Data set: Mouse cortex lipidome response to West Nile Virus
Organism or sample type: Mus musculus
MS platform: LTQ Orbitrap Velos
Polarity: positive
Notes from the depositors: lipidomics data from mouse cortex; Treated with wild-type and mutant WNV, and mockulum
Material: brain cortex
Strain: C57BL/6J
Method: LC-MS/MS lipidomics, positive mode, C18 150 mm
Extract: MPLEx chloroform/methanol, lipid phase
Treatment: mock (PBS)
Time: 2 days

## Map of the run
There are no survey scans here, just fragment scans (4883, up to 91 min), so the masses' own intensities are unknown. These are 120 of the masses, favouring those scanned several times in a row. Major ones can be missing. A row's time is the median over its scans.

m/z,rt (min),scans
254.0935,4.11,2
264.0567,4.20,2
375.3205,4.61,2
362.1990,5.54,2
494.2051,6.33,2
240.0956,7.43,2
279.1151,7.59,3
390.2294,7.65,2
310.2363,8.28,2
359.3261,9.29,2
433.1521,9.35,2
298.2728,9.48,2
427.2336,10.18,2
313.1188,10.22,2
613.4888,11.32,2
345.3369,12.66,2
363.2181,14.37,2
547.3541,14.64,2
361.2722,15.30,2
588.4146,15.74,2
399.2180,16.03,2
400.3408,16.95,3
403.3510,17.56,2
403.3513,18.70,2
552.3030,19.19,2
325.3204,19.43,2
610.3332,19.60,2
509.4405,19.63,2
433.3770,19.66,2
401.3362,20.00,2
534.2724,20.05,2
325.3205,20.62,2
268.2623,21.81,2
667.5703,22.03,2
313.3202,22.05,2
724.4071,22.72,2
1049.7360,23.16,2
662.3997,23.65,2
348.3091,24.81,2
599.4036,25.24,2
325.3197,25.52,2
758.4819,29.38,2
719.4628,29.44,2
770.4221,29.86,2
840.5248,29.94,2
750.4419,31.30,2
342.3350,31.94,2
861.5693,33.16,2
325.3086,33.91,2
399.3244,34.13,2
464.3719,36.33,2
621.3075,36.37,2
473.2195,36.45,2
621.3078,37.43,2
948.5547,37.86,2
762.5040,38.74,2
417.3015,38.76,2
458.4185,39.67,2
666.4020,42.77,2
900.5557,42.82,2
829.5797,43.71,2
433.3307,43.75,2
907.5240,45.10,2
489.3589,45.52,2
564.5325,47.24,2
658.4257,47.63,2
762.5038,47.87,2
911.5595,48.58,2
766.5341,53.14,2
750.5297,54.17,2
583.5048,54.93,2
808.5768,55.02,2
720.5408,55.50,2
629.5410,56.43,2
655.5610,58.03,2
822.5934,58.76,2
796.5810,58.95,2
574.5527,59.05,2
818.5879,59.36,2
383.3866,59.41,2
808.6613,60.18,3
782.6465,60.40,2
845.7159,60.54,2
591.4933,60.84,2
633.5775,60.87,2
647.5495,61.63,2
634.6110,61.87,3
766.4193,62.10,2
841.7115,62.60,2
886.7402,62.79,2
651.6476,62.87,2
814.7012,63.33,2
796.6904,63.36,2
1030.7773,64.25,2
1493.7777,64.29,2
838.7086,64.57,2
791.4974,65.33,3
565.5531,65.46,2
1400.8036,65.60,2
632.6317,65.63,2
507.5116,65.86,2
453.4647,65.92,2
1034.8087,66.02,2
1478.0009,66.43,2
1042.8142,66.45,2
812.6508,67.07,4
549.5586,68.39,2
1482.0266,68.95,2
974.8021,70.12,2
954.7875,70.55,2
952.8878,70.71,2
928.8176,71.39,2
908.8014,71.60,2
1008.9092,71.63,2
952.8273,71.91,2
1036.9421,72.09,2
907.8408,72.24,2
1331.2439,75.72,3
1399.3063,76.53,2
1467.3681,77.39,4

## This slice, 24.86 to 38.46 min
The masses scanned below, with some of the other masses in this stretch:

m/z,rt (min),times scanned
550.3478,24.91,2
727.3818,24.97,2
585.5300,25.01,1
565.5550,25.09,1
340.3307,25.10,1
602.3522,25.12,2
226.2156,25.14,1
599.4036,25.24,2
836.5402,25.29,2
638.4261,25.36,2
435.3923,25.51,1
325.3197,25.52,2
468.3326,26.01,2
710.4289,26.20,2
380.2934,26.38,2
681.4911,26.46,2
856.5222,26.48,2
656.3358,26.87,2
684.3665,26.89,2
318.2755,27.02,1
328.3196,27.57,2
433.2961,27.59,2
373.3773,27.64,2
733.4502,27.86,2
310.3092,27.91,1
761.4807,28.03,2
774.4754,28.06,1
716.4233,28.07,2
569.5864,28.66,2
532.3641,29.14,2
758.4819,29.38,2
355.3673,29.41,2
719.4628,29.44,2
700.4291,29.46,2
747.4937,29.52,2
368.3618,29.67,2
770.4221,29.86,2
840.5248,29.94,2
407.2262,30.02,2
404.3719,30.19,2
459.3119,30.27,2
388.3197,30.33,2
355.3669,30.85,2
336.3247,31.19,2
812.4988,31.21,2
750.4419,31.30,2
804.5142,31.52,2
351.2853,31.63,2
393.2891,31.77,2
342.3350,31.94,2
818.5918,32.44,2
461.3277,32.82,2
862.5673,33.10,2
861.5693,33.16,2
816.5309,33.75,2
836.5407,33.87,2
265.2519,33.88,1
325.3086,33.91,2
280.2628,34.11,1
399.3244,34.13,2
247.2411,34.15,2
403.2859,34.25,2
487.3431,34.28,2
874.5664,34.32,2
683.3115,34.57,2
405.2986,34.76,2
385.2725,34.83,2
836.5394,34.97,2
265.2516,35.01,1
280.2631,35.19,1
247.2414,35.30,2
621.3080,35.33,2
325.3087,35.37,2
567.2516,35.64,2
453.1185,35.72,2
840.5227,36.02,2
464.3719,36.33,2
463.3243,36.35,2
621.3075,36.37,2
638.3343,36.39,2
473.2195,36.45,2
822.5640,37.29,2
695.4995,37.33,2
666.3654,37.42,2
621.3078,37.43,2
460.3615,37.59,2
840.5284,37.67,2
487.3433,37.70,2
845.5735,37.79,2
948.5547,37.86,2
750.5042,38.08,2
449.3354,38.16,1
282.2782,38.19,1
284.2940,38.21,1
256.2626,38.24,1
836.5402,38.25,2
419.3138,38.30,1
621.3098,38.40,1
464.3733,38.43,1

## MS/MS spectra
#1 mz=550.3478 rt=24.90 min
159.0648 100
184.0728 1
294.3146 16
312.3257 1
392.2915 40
Tentatively CCCCCCCCCCCCC=COCC(COP(=O)(O)OCCNC(=O)CCCCC)OC(C)=O or a related isomer (C27H52NO8P, [M+H]+). Confidence 0.51. Class: Glycerophospholipids.
Fragment ions: 159.0648 C7H11O4+; 294.3146 C20H40N+; 392.2915 C20H43NO4P+

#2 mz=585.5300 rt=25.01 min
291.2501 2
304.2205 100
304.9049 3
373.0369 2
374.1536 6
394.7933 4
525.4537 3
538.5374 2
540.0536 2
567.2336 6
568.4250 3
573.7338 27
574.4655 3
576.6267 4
The ion is C36H70N2NaO2+. Another ion of the same compound would help confirm this.

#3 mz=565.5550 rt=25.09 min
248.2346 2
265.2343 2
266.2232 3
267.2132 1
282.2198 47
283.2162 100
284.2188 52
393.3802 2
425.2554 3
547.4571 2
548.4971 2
Tentative composition C36H71N2O2+. What was isolated is the M+2 isotope of that ion.

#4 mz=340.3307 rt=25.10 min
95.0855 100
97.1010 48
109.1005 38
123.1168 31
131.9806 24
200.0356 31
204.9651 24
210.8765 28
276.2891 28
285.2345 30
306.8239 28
Low-mass fragments fit 123.1168 C9H15+, 109.1005 C8H13+, 97.1010 C7H13+, 95.0855 C7H11+. Ranked ion formulas (unconfirmed): C20H42N3O+, score 0.26. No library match.

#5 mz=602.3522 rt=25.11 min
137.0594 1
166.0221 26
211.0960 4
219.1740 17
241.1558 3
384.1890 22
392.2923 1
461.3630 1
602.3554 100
[M+Na]+ of C34H49N3O5, probably Cn1c(=O)n(Cc2cc(C(C)(C)C)c(O)c(C(C)(C)C)c2)c(=O)n(Cc2cc(C(C)(C)C)c(O)c(C(C)(C)C)c2)c1=O. Confidence 0.77. Class: Benzene and substituted derivatives.
Possible structures for C34H49N3O5 [M+Na]+ (probability): Cn1c(=O)n(Cc2cc(C(C)(C)C)c(O)c(C(C)(C)C)c2)c(=O)n(Cc2cc(C(C)(C)C)c(O)c(C(C)(C)C)c2)c1=O, p=0.77; something else, p=0.23
Fragment ions: 137.0594 C8H9O2+; 166.0221 C4H5N3NaO3+; 211.0960 C11H15O4+; 219.1740 C15H23O+; 241.1558 C15H22NaO+; 384.1890 C19H27N3NaO4+; 602.3554 C34H49N3NaO5+ precursor

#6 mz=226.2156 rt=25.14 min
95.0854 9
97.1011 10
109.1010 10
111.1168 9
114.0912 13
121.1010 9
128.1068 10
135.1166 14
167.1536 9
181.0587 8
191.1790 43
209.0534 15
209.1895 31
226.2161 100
A weak lead: FA 14:1 amide, C14H27NO, [M+H]+. Confidence 0.55.
Fragment ions: 95.0854 C7H11+; 97.1011 C7H13+; 109.1010 C8H13+; 111.1168 C8H15+; 114.0912 C6H12NO+; 121.1010 C9H13+; 128.1068 C7H14NO+ (loss of C7H14); 191.1790 C14H23+ (loss of H2O + NH3); 209.1895 C14H25O+ (loss of NH3); 226.2161 C14H28NO+ precursor

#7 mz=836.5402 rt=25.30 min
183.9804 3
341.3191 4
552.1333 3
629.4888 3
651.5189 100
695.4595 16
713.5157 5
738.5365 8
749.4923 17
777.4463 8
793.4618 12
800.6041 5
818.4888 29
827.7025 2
The ion is C46H79NO10P+. Confidence 0.97. Class: Glycerophospholipids. This scan alone may not settle the call.
Fragment ions: 341.3191 C25H41+; 651.5189 C39H71O7+

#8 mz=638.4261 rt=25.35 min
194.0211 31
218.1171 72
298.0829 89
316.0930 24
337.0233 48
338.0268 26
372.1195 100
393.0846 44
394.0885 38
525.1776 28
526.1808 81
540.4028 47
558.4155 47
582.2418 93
Formula: undetermined. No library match.

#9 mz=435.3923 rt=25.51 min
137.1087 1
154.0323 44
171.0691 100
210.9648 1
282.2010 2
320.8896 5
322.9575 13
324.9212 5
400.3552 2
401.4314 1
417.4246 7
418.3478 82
The ion is C27H51N2O2+. This scan alone may not settle the call. Much of the strong signal is not assigned to this ion.

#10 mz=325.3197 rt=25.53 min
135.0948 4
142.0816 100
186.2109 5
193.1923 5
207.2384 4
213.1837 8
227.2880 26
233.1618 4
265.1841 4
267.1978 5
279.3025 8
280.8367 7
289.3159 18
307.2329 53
The ion is C20H41N2O+. This scan alone may not settle the call. Much of the strong signal is not assigned to this ion.

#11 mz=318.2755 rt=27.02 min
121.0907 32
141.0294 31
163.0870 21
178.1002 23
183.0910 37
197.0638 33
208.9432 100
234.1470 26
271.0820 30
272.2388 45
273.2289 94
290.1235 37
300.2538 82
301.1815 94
Tentative composition C19H37NNaO+. Another ion of the same compound would help confirm this.

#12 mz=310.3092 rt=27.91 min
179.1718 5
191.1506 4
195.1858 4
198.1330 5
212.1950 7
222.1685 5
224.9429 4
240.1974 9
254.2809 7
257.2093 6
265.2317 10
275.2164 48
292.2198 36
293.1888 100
Tentative composition C20H40NO+. Much of the strong signal is not assigned to this ion.

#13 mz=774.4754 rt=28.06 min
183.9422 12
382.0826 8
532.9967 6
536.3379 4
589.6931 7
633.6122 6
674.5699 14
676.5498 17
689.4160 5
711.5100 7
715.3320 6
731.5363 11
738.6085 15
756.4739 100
Tentative composition C43H68NO11+.

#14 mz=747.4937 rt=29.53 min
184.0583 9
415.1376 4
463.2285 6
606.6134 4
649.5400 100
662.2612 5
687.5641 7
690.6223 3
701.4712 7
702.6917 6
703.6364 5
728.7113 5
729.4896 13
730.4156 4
Tentative composition C41H73NaO8P+. This scan alone may not settle the call.

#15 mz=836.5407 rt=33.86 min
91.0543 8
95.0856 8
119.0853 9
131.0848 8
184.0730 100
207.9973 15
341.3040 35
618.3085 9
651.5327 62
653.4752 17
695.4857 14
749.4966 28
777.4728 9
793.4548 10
Fragments are those of a phosphatidylserine. Mass fits PS 40:6, C46H78NO10P, as [M+H]+. Sum composition; the individual chains are not resolved.
Fragment ions: 91.0543 C7H7+; 95.0856 C7H11+; 119.0853 C9H11+; 131.0848 C10H11+; 341.3040 C21H41O3+

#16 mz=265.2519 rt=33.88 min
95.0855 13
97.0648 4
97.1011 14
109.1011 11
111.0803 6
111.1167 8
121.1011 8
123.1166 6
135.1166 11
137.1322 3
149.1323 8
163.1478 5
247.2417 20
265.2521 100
The ion is C18H33O+. Confidence 1.00. Class: Fatty Acyls.
Fragment ions: 95.0855 C7H11+; 97.0648 C6H9O+; 97.1011 C7H13+; 109.1011 C8H13+; 111.0803 C7H11O+; 111.1167 C8H15+; 121.1011 C9H13+; 123.1166 C9H15+; 135.1166 C10H15+; 137.1322 C10H17+; 149.1323 C11H17+; 163.1478 C12H19+; 247.2417 C18H31+ (loss of H2O); 265.2521 C18H33O+ precursor

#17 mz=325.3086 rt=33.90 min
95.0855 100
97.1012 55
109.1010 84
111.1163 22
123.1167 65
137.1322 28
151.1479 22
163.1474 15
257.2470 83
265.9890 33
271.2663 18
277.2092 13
Tentative composition C21H41O2+. Confidence 0.79.
Fragment ions: 95.0855 C7H11+; 97.1012 C7H13+; 109.1010 C8H13+; 111.1163 C8H15+; 123.1167 C9H15+; 137.1322 C10H17+; 151.1479 C11H19+; 163.1474 C12H19+; 257.2470 C16H33O2+ (loss of C5H8)

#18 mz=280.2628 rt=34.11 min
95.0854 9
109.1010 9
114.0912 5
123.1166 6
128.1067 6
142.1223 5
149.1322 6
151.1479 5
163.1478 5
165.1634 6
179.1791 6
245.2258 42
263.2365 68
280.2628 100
The ion is C18H34NO+. Confidence 1.00. Class: Fatty Acyls.
Fragment ions: 95.0854 C7H11+; 109.1010 C8H13+; 114.0912 C6H12NO+; 123.1166 C9H15+; 128.1067 C7H14NO+; 142.1223 C8H16NO+; 149.1322 C11H17+; 151.1479 C11H19+; 163.1478 C12H19+; 165.1634 C12H21+; 179.1791 C13H23+; 245.2258 C18H29+ (loss of H2O + NH3); 263.2365 C18H31O+ (loss of NH3); 280.2628 C18H34NO+ precursor

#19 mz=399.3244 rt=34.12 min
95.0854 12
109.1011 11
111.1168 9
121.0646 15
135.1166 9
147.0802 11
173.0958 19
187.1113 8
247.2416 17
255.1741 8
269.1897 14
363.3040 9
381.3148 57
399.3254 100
Tentative composition C27H43O2+. Confidence 0.78.
Fragment ions: 95.0854 C7H11+; 109.1011 C8H13+; 111.1168 C8H15+; 121.0646 C8H9O+; 135.1166 C10H15+; 147.0802 C10H11O+; 173.0958 C12H13O+; 187.1113 C13H15O+; 247.2416 C18H31+; 255.1741 C18H23O+; 269.1897 C19H25O+; 363.3040 C27H39+ (loss of 2 H2O); 381.3148 C27H41O+ (loss of H2O); 399.3254 C27H43O2+ precursor

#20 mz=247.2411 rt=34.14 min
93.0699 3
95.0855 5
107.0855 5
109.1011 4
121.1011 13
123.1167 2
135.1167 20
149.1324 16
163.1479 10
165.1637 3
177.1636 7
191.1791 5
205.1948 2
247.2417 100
The ion is C18H31+. Confidence 1.00.
Fragment ions: 93.0699 C7H9+; 95.0855 C7H11+; 107.0855 C8H11+; 109.1011 C8H13+; 121.1011 C9H13+; 123.1167 C9H15+; 135.1167 C10H15+; 149.1324 C11H17+ (loss of C7H14); 163.1479 C12H19+ (loss of C6H12); 165.1637 C12H21+ (loss of C6H10); 177.1636 C13H21+ (loss of C5H10); 191.1791 C14H23+ (loss of C4H8); 205.1948 C15H25+ (loss of C3H6); 247.2417 C18H31+ precursor

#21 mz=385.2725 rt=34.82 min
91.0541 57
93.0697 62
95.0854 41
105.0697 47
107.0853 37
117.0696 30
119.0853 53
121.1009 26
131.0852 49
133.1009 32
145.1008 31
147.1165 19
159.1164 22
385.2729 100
The ion is C25H37O3+. Confidence 1.00.
Fragment ions: 91.0541 C7H7+; 93.0697 C7H9+; 95.0854 C7H11+; 105.0697 C8H9+; 107.0853 C8H11+; 117.0696 C9H9+; 119.0853 C9H11+; 121.1009 C9H13+; 131.0852 C10H11+; 133.1009 C10H13+; 145.1008 C11H13+; 147.1165 C11H15+; 159.1164 C12H15+; 385.2729 C25H37O3+ precursor

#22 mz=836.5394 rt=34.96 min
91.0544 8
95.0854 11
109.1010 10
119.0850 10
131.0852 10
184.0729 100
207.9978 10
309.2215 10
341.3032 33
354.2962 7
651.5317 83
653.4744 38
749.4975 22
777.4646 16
phosphatidylserine; PS 40:6; C46H78NO10P; [M+H]+.
Fragment ions: 91.0544 C7H7+; 95.0854 C7H11+; 109.1010 C8H13+; 119.0850 C9H11+; 131.0852 C10H11+; 309.2215 C22H29O+; 341.3032 C21H41O3+; 777.4646 C43H70O10P+ (loss of C3H9N)

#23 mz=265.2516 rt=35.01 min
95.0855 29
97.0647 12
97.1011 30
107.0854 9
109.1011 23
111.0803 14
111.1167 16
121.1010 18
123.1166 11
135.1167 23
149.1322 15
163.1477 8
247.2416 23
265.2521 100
The ion is C18H33O+. Confidence 1.00. Class: Fatty Acyls.
Fragment ions: 95.0855 C7H11+; 97.0647 C6H9O+; 97.1011 C7H13+; 107.0854 C8H11+; 109.1011 C8H13+; 111.0803 C7H11O+; 111.1167 C8H15+; 121.1010 C9H13+; 123.1166 C9H15+; 135.1167 C10H15+; 149.1322 C11H17+; 163.1477 C12H19+; 247.2416 C18H31+ (loss of H2O); 265.2521 C18H33O+ precursor

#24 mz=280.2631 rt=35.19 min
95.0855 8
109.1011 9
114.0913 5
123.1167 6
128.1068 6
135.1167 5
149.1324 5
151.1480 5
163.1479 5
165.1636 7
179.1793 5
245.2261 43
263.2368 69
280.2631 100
The ion is C18H34NO+. Confidence 1.00. Class: Fatty Acyls.
Fragment ions: 95.0855 C7H11+; 109.1011 C8H13+; 114.0913 C6H12NO+; 123.1167 C9H15+; 128.1068 C7H14NO+; 135.1167 C10H15+; 149.1324 C11H17+; 151.1480 C11H19+; 163.1479 C12H19+; 165.1636 C12H21+; 179.1793 C13H23+; 245.2261 C18H29+ (loss of H2O + NH3); 263.2368 C18H31O+ (loss of NH3); 280.2631 C18H34NO+ precursor

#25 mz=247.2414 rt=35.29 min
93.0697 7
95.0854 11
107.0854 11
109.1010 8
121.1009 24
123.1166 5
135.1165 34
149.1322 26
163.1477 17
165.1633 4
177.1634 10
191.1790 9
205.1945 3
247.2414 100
The ion is C18H31+. Confidence 1.00.
Fragment ions: 93.0697 C7H9+; 95.0854 C7H11+; 107.0854 C8H11+; 109.1010 C8H13+; 121.1009 C9H13+; 123.1166 C9H15+; 135.1165 C10H15+; 149.1322 C11H17+ (loss of C7H14); 163.1477 C12H19+ (loss of C6H12); 165.1633 C12H21+ (loss of C6H10); 177.1634 C13H21+ (loss of C5H10); 191.1790 C14H23+ (loss of C4H8); 205.1945 C15H25+ (loss of C3H6); 247.2414 C18H31+ precursor

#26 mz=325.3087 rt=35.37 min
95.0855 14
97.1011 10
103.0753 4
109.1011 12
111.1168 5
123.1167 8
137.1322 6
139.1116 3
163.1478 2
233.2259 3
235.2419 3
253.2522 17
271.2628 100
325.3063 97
The ion is C21H41O2+. Confidence 0.94.
Possible structures (probability): cyclobutyl heptadecanoate, CCCCCCCCCCCCCCCCC(=O)OC1CCC1 as [M+H]+, p=0.18; CCCCCCCCCCCCCCCCC(=O)OC(C)C(C)O as [M+H-H2O]+, p=0.03; something else, p=0.79
Fragment ions: 95.0855 C7H11+; 97.1011 C7H13+; 103.0753 C5H11O2+; 109.1011 C8H13+; 111.1168 C8H15+; 123.1167 C9H15+; 137.1322 C10H17+; 253.2522 C17H33O+ (loss of C4H8O); 271.2628 C17H35O2+ (loss of C4H6); 325.3063 C21H41O2+ precursor

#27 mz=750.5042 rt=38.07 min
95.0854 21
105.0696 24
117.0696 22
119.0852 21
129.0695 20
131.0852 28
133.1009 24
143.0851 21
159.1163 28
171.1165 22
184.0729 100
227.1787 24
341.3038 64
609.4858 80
The ion is C42H73NO8P+. Confidence 1.00. Class: Glycerophospholipids.
Fragment ions: 95.0854 C7H11+; 105.0696 C8H9+; 117.0696 C9H9+; 119.0852 C9H11+; 129.0695 C10H9+; 131.0852 C10H11+; 133.1009 C10H13+; 143.0851 C11H11+; 159.1163 C12H15+; 171.1165 C13H15+; 184.0729 C5H15NO4P+; 227.1787 C17H23+; 341.3038 C21H41O3+; 609.4858 C40H65O4+

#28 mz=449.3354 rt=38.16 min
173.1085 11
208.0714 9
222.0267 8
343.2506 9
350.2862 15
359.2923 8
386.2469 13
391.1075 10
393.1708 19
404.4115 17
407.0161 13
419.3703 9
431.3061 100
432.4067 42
Tentative composition C26H45N2O4+. This scan alone may not settle the call.

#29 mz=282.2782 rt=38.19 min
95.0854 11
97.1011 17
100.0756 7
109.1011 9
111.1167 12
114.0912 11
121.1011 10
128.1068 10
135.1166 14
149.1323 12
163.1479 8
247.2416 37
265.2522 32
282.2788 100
A weak lead: FA 18:1 amide, C18H35NO, [M+H]+. Confidence 0.53.
Fragment ions: 95.0854 C7H11+; 97.1011 C7H13+; 100.0756 C5H10NO+; 109.1011 C8H13+; 111.1167 C8H15+; 114.0912 C6H12NO+; 121.1011 C9H13+; 128.1068 C7H14NO+; 135.1166 C10H15+; 149.1323 C11H17+; 247.2416 C18H31+ (loss of H2O + NH3); 265.2522 C18H33O+ (loss of NH3); 282.2788 C18H36NO+ precursor

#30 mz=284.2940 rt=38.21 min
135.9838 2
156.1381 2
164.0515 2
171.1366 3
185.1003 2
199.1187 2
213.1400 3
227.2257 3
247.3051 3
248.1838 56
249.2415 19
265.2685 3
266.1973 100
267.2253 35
Tentative composition C18H38NO+. Much of the strong signal is not assigned to this ion.

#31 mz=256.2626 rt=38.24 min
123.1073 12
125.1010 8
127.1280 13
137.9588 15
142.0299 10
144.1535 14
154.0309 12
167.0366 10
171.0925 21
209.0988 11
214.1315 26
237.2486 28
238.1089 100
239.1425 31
Tentative composition C16H34NO+.

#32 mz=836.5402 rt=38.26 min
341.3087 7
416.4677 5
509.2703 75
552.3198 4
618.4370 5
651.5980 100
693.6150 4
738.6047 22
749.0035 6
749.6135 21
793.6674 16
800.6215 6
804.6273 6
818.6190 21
Tentative composition C46H79NO10P+.

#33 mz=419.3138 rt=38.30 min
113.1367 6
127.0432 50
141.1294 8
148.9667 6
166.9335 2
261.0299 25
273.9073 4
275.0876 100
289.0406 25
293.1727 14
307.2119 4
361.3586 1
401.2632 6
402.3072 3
Tentative composition C26H43O4+. This scan alone may not settle the call. Much of the strong signal is not assigned to this ion.

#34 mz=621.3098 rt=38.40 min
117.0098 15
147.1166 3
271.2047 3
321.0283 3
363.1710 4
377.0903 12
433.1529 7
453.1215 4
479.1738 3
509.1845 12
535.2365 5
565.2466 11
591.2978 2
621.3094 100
C33H51O7P2+; most likely C33H50O7P2 as [M+H]+. No structure assigned. This scan alone may not settle the call. Confidence 0.81.
Possible structures for C33H50O7P2 [M+H]+ (probability): CC(C)(C)c1ccc(OP2OCC3(CO2)COP(=O)(Oc2ccc(C(C)(C)C)cc2C(C)(C)C)OC3)c(C(C)(C)C)c1, p=0.29; CC(C)(C)c1ccc(OP2(=O)OCC3(CO2)COP(=O)(c2ccc(C(C)(C)C)cc2C(C)(C)C)OC3)c(C(C)(C)C)c1 (in silico), p=0.03; something else, p=0.68
Fragment ions: 147.1166 C11H15+; 271.2047 C19H27O+; 321.0283 C11H15O7P2+; 363.1710 C20H28O4P+; 377.0903 C15H23O7P2+; 433.1529 C19H31O7P2+; 453.1215 C21H27O7P2+; 479.1738 C24H33O6P2+; 509.1845 C25H35O7P2+; 535.2365 C28H41O6P2+ (loss of C5H10O); 565.2466 C29H43O7P2+ (loss of C4H8); 591.2978 C32H49O6P2+ (loss of CH2O); 621.3094 C33H51O7P2+ precursor

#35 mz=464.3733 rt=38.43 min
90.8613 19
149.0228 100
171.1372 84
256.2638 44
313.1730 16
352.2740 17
Tentative composition C28H50NO4+. This scan alone may not settle the call. Confidence 0.83.
Fragment ions: 149.0228 C8H5O3+; 171.1372 C10H19O2+; 256.2638 C16H34NO+; 352.2740 C25H36O+•

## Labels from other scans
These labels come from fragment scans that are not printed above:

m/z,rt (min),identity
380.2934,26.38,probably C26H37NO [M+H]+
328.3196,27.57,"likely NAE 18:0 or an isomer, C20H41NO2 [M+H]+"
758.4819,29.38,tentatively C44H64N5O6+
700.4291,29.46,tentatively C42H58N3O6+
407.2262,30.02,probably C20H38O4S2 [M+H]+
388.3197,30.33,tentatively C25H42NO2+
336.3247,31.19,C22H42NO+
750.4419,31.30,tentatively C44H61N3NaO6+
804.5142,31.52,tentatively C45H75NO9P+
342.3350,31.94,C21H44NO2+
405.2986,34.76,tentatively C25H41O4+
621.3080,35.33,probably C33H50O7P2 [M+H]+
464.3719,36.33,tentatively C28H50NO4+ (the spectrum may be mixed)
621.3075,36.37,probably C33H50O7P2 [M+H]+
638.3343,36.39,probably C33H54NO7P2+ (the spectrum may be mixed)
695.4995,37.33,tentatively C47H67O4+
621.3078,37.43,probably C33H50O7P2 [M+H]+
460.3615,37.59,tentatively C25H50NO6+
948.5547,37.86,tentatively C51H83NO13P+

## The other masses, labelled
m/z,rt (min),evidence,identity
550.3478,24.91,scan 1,"tentatively CCCCCCCCCCCCC=COCC(COP(=O)(O)OCCNC(=O)CCCCC)OC(C)=O or an isomer, C27H52NO8P [M+H]+"
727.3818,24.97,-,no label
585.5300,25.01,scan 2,probably C36H70N2NaO2+
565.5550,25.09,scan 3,perhaps an isotope peak of C36H71N2O2+
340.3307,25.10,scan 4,no label
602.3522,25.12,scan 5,"likely Cn1c(=O)n(Cc2cc(C(C)(C)C)c(O)c(C(C)(C)C)c2)c(=O)n(Cc2cc(C(C)(C)C)c(O)c(C(C)(C)C)c2)c1=O, C34H49N3O5 [M+Na]+, usually a lab contaminant"
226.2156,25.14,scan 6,"tentatively FA 14:1 amide, C14H27NO [M+H]+"
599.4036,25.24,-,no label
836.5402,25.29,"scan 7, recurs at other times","probably C46H79NO10P+ (perhaps background, or a peak's tail)"
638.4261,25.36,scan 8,no label
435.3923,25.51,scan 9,probably C27H51N2O2+ (the spectrum may be mixed)
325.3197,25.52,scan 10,probably C20H41N2O+ (the spectrum may be mixed)
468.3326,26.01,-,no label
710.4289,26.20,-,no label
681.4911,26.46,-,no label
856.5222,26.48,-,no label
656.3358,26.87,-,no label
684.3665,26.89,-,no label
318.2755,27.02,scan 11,tentatively C19H37NNaO+
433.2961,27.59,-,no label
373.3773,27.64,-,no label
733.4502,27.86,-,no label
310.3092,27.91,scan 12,tentatively C20H40NO+ (the spectrum may be mixed)
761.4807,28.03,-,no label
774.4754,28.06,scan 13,tentatively C43H68NO11+
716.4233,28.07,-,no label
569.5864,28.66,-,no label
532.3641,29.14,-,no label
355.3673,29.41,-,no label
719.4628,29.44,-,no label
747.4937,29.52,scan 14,tentatively C41H73NaO8P+
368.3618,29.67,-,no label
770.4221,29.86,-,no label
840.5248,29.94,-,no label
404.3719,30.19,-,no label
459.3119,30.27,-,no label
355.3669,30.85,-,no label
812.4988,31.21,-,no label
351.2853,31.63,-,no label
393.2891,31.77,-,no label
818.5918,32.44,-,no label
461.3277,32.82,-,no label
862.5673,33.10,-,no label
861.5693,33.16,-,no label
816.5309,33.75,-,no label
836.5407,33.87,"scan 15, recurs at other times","PS 40:6, C46H78NO10P [M+H]+ (perhaps background, or a peak's tail)"
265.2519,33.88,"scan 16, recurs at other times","C18H33O+ (perhaps background, or a peak's tail)"
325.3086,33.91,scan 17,tentatively C21H41O2+
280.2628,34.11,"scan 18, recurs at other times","C18H34NO+ (perhaps background, or a peak's tail)"
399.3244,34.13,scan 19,tentatively C27H43O2+
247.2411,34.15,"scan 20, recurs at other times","C18H31+ (perhaps background, or a peak's tail)"
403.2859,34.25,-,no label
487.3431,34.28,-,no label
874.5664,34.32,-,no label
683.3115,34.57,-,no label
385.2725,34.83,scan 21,C25H37O3+
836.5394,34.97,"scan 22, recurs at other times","PS 40:6, C46H78NO10P [M+H]+ (perhaps background, or a peak's tail)"
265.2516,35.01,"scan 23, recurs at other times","C18H33O+ (perhaps background, or a peak's tail)"
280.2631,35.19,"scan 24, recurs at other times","C18H34NO+ (perhaps background, or a peak's tail)"
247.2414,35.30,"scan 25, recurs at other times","C18H31+ (perhaps background, or a peak's tail)"
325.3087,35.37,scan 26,C21H41O2+
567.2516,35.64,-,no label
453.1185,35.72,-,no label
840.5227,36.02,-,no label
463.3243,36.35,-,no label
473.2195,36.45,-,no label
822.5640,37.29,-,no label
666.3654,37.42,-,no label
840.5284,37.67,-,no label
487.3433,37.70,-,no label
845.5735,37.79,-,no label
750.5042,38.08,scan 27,C42H73NO8P+
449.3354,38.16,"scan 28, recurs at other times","tentatively C26H45N2O4+ (perhaps background, or a peak's tail)"
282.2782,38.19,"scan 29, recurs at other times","tentatively FA 18:1 amide, C18H35NO [M+H]+, usually a lab contaminant (perhaps background, or a peak's tail)"
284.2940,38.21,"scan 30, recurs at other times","tentatively C18H38NO+ (the spectrum may be mixed) (perhaps background, or a peak's tail)"
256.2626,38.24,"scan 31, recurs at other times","tentatively C16H34NO+ (perhaps background, or a peak's tail)"
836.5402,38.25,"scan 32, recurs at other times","tentatively C46H79NO10P+ (perhaps background, or a peak's tail)"
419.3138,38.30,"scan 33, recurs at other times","tentatively C26H43O4+ (the spectrum may be mixed) (perhaps background, or a peak's tail)"
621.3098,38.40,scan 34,probably C33H50O7P2 [M+H]+
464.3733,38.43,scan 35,tentatively C28H50NO4+